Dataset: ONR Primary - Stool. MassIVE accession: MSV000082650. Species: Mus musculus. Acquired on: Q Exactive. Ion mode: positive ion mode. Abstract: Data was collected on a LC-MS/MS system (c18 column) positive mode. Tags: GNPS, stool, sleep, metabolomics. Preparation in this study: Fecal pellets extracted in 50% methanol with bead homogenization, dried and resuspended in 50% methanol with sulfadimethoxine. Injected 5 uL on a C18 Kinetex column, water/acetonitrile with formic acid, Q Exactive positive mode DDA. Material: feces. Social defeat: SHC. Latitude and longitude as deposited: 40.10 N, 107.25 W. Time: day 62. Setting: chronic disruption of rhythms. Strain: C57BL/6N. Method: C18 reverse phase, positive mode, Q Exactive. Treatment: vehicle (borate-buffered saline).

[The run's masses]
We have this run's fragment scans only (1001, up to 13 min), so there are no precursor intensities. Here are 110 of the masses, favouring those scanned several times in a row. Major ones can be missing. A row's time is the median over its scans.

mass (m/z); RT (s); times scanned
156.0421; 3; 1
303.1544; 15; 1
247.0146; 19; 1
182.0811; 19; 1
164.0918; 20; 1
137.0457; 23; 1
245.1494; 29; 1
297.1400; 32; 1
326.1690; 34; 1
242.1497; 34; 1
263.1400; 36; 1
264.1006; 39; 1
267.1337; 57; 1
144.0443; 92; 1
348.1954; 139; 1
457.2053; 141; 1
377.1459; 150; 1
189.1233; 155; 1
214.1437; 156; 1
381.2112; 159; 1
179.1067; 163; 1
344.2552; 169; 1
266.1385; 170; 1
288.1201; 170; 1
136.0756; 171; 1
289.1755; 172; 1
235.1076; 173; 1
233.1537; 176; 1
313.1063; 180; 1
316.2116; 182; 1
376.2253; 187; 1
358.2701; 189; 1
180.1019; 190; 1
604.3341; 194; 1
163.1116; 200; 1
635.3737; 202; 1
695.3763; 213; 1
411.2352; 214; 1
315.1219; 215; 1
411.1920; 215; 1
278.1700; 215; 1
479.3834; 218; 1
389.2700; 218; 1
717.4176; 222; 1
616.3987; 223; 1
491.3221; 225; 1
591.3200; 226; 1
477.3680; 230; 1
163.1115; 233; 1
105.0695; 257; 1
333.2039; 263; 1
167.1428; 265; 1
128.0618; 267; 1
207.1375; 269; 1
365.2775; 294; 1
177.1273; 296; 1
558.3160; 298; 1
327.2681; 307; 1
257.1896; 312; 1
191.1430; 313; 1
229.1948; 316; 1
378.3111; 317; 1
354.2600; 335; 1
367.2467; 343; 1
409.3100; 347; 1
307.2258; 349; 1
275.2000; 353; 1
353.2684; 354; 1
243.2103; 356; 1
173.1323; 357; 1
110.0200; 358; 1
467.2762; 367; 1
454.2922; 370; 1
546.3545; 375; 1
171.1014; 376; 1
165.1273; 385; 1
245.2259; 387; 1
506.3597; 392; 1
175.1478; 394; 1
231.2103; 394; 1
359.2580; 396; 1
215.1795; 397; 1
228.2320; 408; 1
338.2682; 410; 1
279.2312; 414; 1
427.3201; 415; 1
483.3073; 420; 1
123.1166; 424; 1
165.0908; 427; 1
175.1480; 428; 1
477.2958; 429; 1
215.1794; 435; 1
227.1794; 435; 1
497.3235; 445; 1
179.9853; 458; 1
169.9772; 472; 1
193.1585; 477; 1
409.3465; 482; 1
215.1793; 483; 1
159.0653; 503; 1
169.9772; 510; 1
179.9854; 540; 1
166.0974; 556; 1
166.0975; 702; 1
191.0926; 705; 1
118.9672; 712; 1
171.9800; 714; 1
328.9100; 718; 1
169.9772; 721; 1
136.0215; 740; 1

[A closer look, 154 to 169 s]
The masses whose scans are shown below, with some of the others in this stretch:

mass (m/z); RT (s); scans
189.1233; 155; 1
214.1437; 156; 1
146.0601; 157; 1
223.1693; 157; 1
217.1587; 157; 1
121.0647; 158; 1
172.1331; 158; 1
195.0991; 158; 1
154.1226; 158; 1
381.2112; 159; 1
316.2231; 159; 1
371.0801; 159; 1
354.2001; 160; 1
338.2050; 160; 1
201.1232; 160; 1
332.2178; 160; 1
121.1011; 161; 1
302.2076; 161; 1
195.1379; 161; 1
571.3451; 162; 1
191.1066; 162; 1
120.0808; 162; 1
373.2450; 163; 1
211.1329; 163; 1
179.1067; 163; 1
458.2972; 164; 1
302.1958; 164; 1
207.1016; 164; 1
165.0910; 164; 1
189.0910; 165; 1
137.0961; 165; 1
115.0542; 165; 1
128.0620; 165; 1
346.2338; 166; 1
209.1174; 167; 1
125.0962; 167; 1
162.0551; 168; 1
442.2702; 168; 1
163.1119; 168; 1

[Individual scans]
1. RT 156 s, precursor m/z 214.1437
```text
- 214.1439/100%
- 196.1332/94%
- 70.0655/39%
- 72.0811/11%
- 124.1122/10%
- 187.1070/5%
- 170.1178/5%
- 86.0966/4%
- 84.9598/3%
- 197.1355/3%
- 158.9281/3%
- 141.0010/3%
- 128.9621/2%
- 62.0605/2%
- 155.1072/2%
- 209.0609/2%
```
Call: Composition C11H20NO3+; not identified further. Confidence 0.99.
Peak formulas, by exact mass:
m/z 214.1439 C11H20NO3+ (precursor)
m/z 196.1332 C11H18NO2+ (H2O lost)
m/z 170.1178 C9H16NO2+ (C2H4O lost)
m/z 124.1122 C8H14N+ (C3H6O3 lost)
m/z 86.0966 C5H12N+
m/z 72.0811 C4H10N+
m/z 70.0655 C4H8N+

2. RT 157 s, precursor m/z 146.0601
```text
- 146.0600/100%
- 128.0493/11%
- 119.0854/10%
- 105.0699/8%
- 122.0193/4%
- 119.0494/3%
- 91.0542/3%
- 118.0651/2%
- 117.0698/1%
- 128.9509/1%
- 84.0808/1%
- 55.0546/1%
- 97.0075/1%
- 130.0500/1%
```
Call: Composition C9H8NO+; not identified further.

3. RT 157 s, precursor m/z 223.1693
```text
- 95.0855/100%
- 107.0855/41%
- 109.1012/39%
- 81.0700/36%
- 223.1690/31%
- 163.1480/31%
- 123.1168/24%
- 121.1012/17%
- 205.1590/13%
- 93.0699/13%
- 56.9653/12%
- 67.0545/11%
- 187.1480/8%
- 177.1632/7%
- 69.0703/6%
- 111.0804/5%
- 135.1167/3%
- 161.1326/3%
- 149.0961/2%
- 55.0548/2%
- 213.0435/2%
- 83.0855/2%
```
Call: Composition C14H23O2+; not identified further. Confidence 1.00.
Peak formulas, by exact mass:
m/z 223.1690 C14H23O2+ (precursor)
m/z 205.1590 C14H21O+ (H2O lost)
m/z 187.1480 C14H19+ (2 H2O lost)
m/z 177.1632 C13H21+ (CH2O2 lost)
m/z 163.1480 C12H19+ (C2H4O2 lost)
m/z 123.1168 C9H15+
m/z 121.1012 C9H13+
m/z 111.0804 C7H11O+
m/z 109.1012 C8H13+
m/z 107.0855 C8H11+
m/z 95.0855 C7H11+
m/z 93.0699 C7H9+
m/z 81.0700 C6H9+
m/z 69.0703 C5H9+
m/z 67.0545 C5H7+

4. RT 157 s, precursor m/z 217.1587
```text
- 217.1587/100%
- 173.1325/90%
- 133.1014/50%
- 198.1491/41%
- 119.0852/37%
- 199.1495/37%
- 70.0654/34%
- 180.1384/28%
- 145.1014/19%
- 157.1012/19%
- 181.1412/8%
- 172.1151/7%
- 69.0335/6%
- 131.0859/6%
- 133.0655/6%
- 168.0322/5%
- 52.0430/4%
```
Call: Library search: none. No formula scored well. Losses from the precursor: H2O to 199.1495. Fragments with one fitting formula: 173.1325 C13H17+, 157.1012 C12H13+, 145.1014 C11H13+, 133.1014 C10H13+, 131.0859 C10H11+, 119.0852 C9H11+, 69.0335 C4H5O+.

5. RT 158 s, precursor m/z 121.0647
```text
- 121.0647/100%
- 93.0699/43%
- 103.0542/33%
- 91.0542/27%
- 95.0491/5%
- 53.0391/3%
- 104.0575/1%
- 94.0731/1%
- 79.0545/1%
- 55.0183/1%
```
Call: Composition C8H9O+; not identified further. Confidence 1.00.
Peak formulas, by exact mass:
m/z 121.0647 C8H9O+ (precursor)
m/z 103.0542 C8H7+ (H2O lost)
m/z 95.0491 C6H7O+ (C2H2 lost)
m/z 93.0699 C7H9+ (CO lost)
m/z 91.0542 C7H7+ (CH2O lost)
m/z 53.0391 C4H5+ (C4H4O lost)

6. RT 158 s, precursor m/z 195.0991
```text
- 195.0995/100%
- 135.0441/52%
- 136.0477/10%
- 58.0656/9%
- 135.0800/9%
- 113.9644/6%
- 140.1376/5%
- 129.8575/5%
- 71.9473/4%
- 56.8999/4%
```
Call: Ion formula probably C9H16NaO3+. This ion alone may not settle the call.

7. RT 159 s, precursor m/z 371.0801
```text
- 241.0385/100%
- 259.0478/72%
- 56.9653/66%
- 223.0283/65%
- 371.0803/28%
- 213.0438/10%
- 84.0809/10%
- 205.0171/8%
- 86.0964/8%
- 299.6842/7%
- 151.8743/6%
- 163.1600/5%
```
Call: Reads as metal adduct ion. A better scan would help confirm this. Confidence 0.77.

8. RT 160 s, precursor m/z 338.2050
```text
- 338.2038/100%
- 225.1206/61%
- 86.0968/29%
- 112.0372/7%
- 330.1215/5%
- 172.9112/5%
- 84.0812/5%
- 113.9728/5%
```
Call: Likely formula C15H29N3O4 ([M+Na]+, ion C15H29N3NaO4+). This ion alone may not settle the call. Confidence 0.80.
Peak formulas, by exact mass:
m/z 338.2038 C15H29N3NaO4+ (precursor)
m/z 225.1206 C9H18N2NaO3+
m/z 112.0372 C3H7NNaO2+
m/z 86.0968 C5H12N+
m/z 84.0812 C5H10N+

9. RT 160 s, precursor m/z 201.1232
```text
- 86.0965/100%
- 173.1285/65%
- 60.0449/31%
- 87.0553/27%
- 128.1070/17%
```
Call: Composition C9H17N2O3+; not identified further. Confidence 1.00. Likely class: Carboxylic acids and derivatives.
Peak formulas, by exact mass:
m/z 173.1285 C8H17N2O2+ (CO lost)
m/z 128.1070 C7H14NO+ (C2H3NO2 lost)
m/z 87.0553 C3H7N2O+
m/z 86.0965 C5H12N+
m/z 60.0449 C2H6NO+

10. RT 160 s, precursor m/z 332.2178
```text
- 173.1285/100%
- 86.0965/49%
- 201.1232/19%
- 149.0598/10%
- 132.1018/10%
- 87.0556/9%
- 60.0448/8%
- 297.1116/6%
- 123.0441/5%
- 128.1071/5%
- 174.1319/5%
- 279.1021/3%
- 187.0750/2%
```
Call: Likely formula C15H29N3O5 ([M+H]+, ion C15H30N3O5+). Confidence 0.98. Likely class: Carboxylic acids and derivatives.
Peak formulas, by exact mass:
m/z 201.1232 C9H17N2O3+
m/z 173.1285 C8H17N2O2+
m/z 149.0598 C9H9O2+
m/z 132.1018 C6H14NO2+
m/z 128.1071 C7H14NO+
m/z 123.0441 C7H7O2+
m/z 87.0556 C3H7N2O+
m/z 86.0965 C5H12N+
m/z 60.0448 C2H6NO+
Possible structures for C15H29N3O5 [M+H]+ (probability):
Ser-Ile-Ile, CCC(C)C(NC(=O)C(NC(=O)C(N)CO)C(C)CC)C(=O)O, p=0.16
Ser-Ile-Leu, CCC(C)C(NC(=O)C(N)CO)C(=O)NC(CC(C)C)C(=O)O, p=0.10
Ser-Leu-Leu, CC(C)CC(NC(=O)C(CC(C)C)NC(=O)C(N)CO)C(=O)O, p=0.04
Ser-Leu-Ile, CCC(C)C(NC(=O)C(CC(C)C)NC(=O)C(N)CO)C(=O)O, p=0.04
not listed, p=0.66

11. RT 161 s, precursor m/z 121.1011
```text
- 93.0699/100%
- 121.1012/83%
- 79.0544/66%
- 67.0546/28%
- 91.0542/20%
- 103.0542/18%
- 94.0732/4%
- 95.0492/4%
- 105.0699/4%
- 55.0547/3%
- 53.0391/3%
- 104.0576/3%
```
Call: Composition C9H13+; not identified further. Confidence 1.00.
Peak formulas, by exact mass:
m/z 121.1012 C9H13+ (precursor)
m/z 93.0699 C7H9+ (C2H4 lost)
m/z 91.0542 C7H7+ (C2H6 lost)
m/z 79.0544 C6H7+ (C3H6 lost)
m/z 67.0546 C5H7+ (C4H6 lost)

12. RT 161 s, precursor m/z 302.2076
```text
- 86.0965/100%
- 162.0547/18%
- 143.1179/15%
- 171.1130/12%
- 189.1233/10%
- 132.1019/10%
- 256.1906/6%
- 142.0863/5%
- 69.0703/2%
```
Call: Likely formula C14H27N3O4 ([M+H]+, ion C14H28N3O4+). Confidence 0.95.
Peak formulas, by exact mass:
m/z 189.1233 C8H17N2O3+
m/z 171.1130 C8H15N2O2+
m/z 162.0547 C9H8NO2+
m/z 143.1179 C7H15N2O+
m/z 142.0863 C7H12NO2+
m/z 132.1019 C6H14NO2+
m/z 86.0965 C5H12N+
Possible structures for C14H27N3O4 [M+H]+ (probability):
Gly-Ile-Ile, CCC(C)C(NC(=O)C(NC(=O)CN)C(C)CC)C(=O)O, p=0.17
Gly-Leu-Ile, CCC(C)C(NC(=O)C(CC(C)C)NC(=O)CN)C(=O)O, p=0.05
Gly-Ile-Leu, CCC(C)C(NC(=O)CN)C(=O)NC(CC(C)C)C(=O)O, p=0.04
not listed, p=0.74

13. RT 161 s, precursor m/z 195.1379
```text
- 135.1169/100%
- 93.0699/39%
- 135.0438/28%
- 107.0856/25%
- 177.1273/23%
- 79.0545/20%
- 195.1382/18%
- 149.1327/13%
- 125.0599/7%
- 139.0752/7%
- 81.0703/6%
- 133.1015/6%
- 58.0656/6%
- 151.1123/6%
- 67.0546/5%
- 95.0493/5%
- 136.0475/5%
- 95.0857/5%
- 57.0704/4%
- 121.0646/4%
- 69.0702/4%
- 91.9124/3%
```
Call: Composition C12H19O2+; not identified further. Confidence 1.00.
Peak formulas, by exact mass:
m/z 195.1382 C12H19O2+ (precursor)
m/z 177.1273 C12H17O+ (H2O lost)
m/z 151.1123 C10H15O+ (C2H4O lost)
m/z 149.1327 C11H17+ (CH2O2 lost)
m/z 139.0752 C8H11O2+ (C4H8 lost)
m/z 135.1169 C10H15+ (C2H4O2 lost)
m/z 133.1015 C10H13+ (C2H6O2 lost)
m/z 125.0599 C7H9O2+ (C5H10 lost)
m/z 121.0646 C8H9O+ (C4H10O lost)
m/z 107.0856 C8H11+ (C4H8O2 lost)
m/z 95.0857 C7H11+
m/z 95.0493 C6H7O+
m/z 93.0699 C7H9+
m/z 81.0703 C6H9+
m/z 79.0545 C6H7+
m/z 67.0546 C5H7+
m/z 57.0704 C4H9+

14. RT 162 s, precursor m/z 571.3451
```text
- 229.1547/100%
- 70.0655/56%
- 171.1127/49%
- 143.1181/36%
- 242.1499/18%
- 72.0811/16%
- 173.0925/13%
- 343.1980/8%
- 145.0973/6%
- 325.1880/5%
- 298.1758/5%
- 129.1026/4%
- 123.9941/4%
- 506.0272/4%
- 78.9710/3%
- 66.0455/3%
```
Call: Likely formula C26H46N6O8 ([M+H]+, ion C26H47N6O8+). Confidence 0.75.
Peak formulas, by exact mass:
m/z 343.1980 C15H27N4O5+
m/z 298.1758 C14H24N3O4+
m/z 242.1499 C11H20N3O3+
m/z 229.1547 C11H21N2O3+
m/z 173.0925 C7H13N2O3+
m/z 171.1127 C8H15N2O2+
m/z 145.0973 C6H13N2O2+
m/z 143.1181 C7H15N2O+
m/z 129.1026 C6H13N2O+
m/z 72.0811 C4H10N+
m/z 70.0655 C4H8N+

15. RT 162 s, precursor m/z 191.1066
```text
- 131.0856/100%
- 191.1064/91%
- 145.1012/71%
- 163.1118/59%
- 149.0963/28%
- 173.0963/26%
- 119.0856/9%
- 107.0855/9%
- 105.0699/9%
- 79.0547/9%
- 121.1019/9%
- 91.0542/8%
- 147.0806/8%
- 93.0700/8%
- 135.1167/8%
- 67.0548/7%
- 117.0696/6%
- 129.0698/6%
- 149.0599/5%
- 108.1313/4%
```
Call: Composition C12H15O2+; not identified further. Possibly formed in the source. Confidence 1.00.
Peak formulas, by exact mass:
m/z 191.1064 C12H15O2+ (precursor)
m/z 173.0963 C12H13O+ (H2O lost)
m/z 163.1118 C11H15O+ (CO lost)
m/z 149.0963 C10H13O+ (C2H2O lost)
m/z 149.0599 C9H9O2+ (C3H6 lost)
m/z 147.0806 C10H11O+ (C2H4O lost)
m/z 145.1012 C11H13+ (CH2O2 lost)
m/z 135.1167 C10H15+ (C2O2 lost)
m/z 131.0856 C10H11+ (C2H4O2 lost)
m/z 129.0698 C10H9+ (C2H6O2 lost)
m/z 121.1019 C9H13+ (C3H2O2 lost)
m/z 119.0856 C9H11+ (C3H4O2 lost)
m/z 117.0696 C9H9+ (C3H6O2 lost)
m/z 107.0855 C8H11+ (C4H4O2 lost)
m/z 105.0699 C8H9+ (C4H6O2 lost)
m/z 93.0700 C7H9+ (C5H6O2 lost)
m/z 91.0542 C7H7+
m/z 79.0547 C6H7+
m/z 67.0548 C5H7+

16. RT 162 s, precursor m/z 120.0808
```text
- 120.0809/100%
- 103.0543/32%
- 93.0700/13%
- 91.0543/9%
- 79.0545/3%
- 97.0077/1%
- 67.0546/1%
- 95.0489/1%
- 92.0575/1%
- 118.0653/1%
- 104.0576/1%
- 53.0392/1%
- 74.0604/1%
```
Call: Composition C8H10N+; not identified further. Confidence 1.00.
Peak formulas, by exact mass:
m/z 120.0809 C8H10N+ (precursor)
m/z 103.0543 C8H7+ (NH3 lost)
m/z 93.0700 C7H9+ (HCN lost)
m/z 91.0543 C7H7+ (CH3N lost)
m/z 79.0545 C6H7+ (C2H3N lost)

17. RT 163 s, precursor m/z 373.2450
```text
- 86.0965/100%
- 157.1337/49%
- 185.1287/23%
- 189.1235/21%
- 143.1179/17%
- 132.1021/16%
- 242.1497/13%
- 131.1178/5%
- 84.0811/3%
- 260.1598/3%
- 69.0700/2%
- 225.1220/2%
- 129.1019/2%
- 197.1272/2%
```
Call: Likely formula C17H32N4O5 ([M+H]+, ion C17H33N4O5+). Confidence 0.98. Likely class: Polypeptides.
Peak formulas, by exact mass:
m/z 242.1497 C11H20N3O3+
m/z 189.1235 C8H17N2O3+
m/z 185.1287 C9H17N2O2+
m/z 157.1337 C8H17N2O+
m/z 143.1179 C7H15N2O+
m/z 132.1021 C6H14NO2+
m/z 131.1178 C6H15N2O+
m/z 86.0965 C5H12N+

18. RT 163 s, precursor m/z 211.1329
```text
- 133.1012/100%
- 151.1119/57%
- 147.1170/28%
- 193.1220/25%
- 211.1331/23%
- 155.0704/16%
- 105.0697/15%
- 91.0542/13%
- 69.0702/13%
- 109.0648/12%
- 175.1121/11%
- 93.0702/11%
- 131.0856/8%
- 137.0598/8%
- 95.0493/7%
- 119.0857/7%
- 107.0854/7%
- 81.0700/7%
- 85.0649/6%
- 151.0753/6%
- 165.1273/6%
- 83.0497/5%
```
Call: [M+H]+, C12H18O3, CCC=CCC1C(=O)CCC1CC(=O)O, Jasmonic acid [level 2]. Compound class: Fatty Acyls.
Peak formulas, by exact mass:
m/z 211.1331 C12H19O3+ (precursor)
m/z 193.1220 C12H17O2+ (H2O lost)
m/z 175.1121 C12H15O+ (2 H2O lost)
m/z 165.1273 C11H17O+ (CH2O2 lost)
m/z 155.0704 C8H11O3+ (piece *CC1C(=O)CCC1CC(=O)O)
m/z 151.1119 C10H15O+ (piece *C1CCC(=O)C1CC=CCC)
m/z 151.0753 C9H11O2+ (C3H8O lost)
m/z 147.1170 C11H15+ (CH2O2 + H2O lost)
m/z 137.0598 C8H9O2+ (C4H10O lost)
m/z 133.1012 C10H13+ (C2H6O3 lost)
m/z 131.0856 C10H11+
m/z 119.0857 C9H11+ (C3H8O3 lost)
m/z 109.0648 C7H9O+
m/z 107.0854 C8H11+
m/z 105.0697 C8H9+
m/z 95.0493 C6H7O+
m/z 93.0702 C7H9+
m/z 91.0542 C7H7+
m/z 85.0649 C5H9O+
m/z 83.0497 C5H7O+
m/z 81.0700 C6H9+
m/z 69.0702 C5H9+ (piece *CC=CCC)

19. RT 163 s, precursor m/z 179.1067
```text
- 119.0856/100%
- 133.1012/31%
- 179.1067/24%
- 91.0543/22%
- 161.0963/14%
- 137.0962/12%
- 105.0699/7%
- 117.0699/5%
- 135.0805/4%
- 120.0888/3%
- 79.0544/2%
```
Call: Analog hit: 3-hydroxy-4,6-nonadienoic acid | CCC=CC=CC(O)CC(=O)O | [M+H-H2O]+ | delta +26.0157 | +C2H2. Ion formula C11H15O2+. Probably C2H2 more (two carbons and a double bond); the site is not known. The link is tentative.
Peak formulas, by exact mass:
m/z 179.1067 C11H15O2+ (precursor)
m/z 161.0963 C11H13O+ (H2O lost)
m/z 137.0962 C9H13O+ (C2H2O lost)
m/z 135.0805 C9H11O+ (C2H4O lost)
m/z 133.1012 C10H13+ (CH2O2 lost)
m/z 119.0856 C9H11+ (C2H4O2 lost)
m/z 117.0699 C9H9+ (C2H6O2 lost)
m/z 105.0699 C8H9+ (C3H6O2 lost)
m/z 91.0543 C7H7+ (C4H8O2 lost)
m/z 79.0544 C6H7+

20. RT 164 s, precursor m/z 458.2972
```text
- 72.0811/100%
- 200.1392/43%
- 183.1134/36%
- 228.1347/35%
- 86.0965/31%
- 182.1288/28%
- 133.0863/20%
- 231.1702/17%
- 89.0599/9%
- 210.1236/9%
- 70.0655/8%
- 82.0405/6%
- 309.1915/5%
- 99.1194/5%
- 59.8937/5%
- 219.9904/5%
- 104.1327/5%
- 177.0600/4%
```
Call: Likely formula C21H39N5O6 ([M+H]+, ion C21H40N5O6+). Confidence 0.92.
Peak formulas, by exact mass:
m/z 309.1915 C15H25N4O3+
m/z 231.1702 C11H23N2O3+
m/z 228.1347 C10H18N3O3+
m/z 210.1236 C10H16N3O2+
m/z 200.1392 C9H18N3O2+
m/z 183.1134 C9H15N2O2+
m/z 182.1288 C9H16N3O+
m/z 86.0965 C5H12N+
m/z 82.0405 C3H4N3+
m/z 72.0811 C4H10N+
m/z 70.0655 C4H8N+

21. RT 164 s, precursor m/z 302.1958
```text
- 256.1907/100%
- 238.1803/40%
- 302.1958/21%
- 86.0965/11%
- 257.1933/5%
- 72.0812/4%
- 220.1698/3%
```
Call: Likely formula C15H27NO5 ([M+H]+, ion C15H28NO5+). Confidence 0.96.
Peak formulas, by exact mass:
m/z 302.1958 C15H28NO5+ (precursor)
m/z 256.1907 C14H26NO3+ (CH2O2 lost)
m/z 238.1803 C14H24NO2+ (CH2O2 + H2O lost)
m/z 86.0965 C5H12N+

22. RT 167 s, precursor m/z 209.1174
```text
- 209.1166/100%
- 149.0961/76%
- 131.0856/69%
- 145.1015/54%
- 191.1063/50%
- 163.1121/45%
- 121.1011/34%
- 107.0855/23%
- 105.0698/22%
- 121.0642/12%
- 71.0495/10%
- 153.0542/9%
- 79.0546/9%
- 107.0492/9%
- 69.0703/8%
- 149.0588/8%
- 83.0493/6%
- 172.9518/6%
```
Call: [M+H-H2O]+ of C12H18O4; a weak lead is 12-hydroxyjasmonic acid, O=C(O)CC1CCC(=O)C1CC=CCCO or something close to it. Confidence 0.63.
Peak formulas, by exact mass:
m/z 209.1166 C12H17O3+ (precursor)
m/z 191.1063 C12H15O2+ (H2O lost)
m/z 163.1121 C11H15O+ (CH2O2 lost)
m/z 153.0542 C8H9O3+ (C4H8 lost)
m/z 149.0961 C10H13O+ (C2H4O2 lost)
m/z 149.0588 C9H9O2+ (C3H8O lost)
m/z 145.1015 C11H13+ (CH2O2 + H2O lost)
m/z 131.0856 C10H11+ (C2H6O3 lost)
m/z 121.1011 C9H13+ (C3H4O3 lost)
m/z 121.0642 C8H9O+ (C4H8O2 lost)
m/z 107.0855 C8H11+
m/z 107.0492 C7H7O+
m/z 105.0698 C8H9+
m/z 83.0493 C5H7O+
m/z 79.0546 C6H7+
m/z 71.0495 C4H7O+
m/z 69.0703 C5H9+
Possible structures for C12H18O4 [M+H-H2O]+ (probability):
12-hydroxyjasmonic acid, O=C(O)CC1CCC(=O)C1CC=CCCO, p=0.22
4'-hydroxyjasmonic acid, CC(O)C=CCC1C(=O)CCC1CC(=O)O, p=0.06
not listed, p=0.72

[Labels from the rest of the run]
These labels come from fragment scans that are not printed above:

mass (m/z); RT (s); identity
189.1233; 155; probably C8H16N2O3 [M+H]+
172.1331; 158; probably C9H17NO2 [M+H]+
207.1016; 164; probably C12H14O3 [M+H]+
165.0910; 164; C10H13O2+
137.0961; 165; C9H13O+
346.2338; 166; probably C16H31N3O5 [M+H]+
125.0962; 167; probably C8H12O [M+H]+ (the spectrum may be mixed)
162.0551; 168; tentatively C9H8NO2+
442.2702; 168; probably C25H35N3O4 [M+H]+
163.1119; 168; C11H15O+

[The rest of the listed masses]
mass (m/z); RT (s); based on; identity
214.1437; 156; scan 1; C11H20NO3+
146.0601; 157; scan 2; probably C9H8NO+
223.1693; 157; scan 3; C14H23O2+
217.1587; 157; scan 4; unknown
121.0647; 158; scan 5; C8H9O+
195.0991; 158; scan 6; tentatively C9H16NaO3+
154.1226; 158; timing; probably [M+H-H2O]+ of the molecule that gives 172.1331 (C9H17NO2)
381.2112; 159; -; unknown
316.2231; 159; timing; probably [M+H]+ of the molecule that gives 338.2050 (C15H29N3O4)
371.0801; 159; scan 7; probably a metal adduct ion
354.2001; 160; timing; probably [M+Na]+ of the molecule that gives 332.2178 (C15H29N3O5)
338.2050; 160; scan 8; probably C15H29N3O4 [M+Na]+
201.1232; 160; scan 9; C9H17N2O3+
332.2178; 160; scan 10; probably C15H29N3O5 [M+H]+
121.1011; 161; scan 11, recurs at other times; C9H13+ (perhaps background, or a peak's tail)
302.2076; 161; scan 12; probably C14H27N3O4 [M+H]+
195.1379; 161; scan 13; C12H19O2+
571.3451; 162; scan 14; probably C26H46N6O8 [M+H]+
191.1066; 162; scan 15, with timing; probably [M+H-2H2O]+ of the molecule that gives 209.1174 (tentatively 12-hydroxyjasmonic acid or an isomer)
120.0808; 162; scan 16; C8H10N+
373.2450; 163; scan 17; probably C17H32N4O5 [M+H]+
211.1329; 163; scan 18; putatively Jasmonic acid, C12H18O3 [M+H]+
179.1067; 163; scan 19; C11H15O2+
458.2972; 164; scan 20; probably C21H39N5O6 [M+H]+
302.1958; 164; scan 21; probably C15H27NO5 [M+H]+
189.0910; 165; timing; probably [M+H-H2O]+ of the molecule that gives 207.1016 (C12H14O3)
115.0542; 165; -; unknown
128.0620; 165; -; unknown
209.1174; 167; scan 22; tentatively 12-hydroxyjasmonic acid or an isomer, C12H18O4 [M+H-H2O]+

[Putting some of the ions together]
- At 158 s, 2 masses probably come from one molecule, C9H17NO2: 172.1331 [M+H]+ and 154.1226 [M+H-H2O]+.
- At 160 s, 2 masses probably come from one molecule, C15H29N3O4: 338.2050 [M+Na]+ and 316.2231 [M+H]+.
- At 160 s, 2 masses probably come from one molecule, C15H29N3O5: 332.2178 [M+H]+ and 354.2001 [M+Na]+.
- At 164 s, 2 masses probably come from one molecule, C12H14O3: 207.1016 [M+H]+ and 189.0910 [M+H-H2O]+.
- At 167 s, 2 masses probably come from one molecule, tentatively 12-hydroxyjasmonic acid or an isomer (C12H18O4): 209.1174 [M+H-H2O]+ and 191.1066 [M+H-2H2O]+.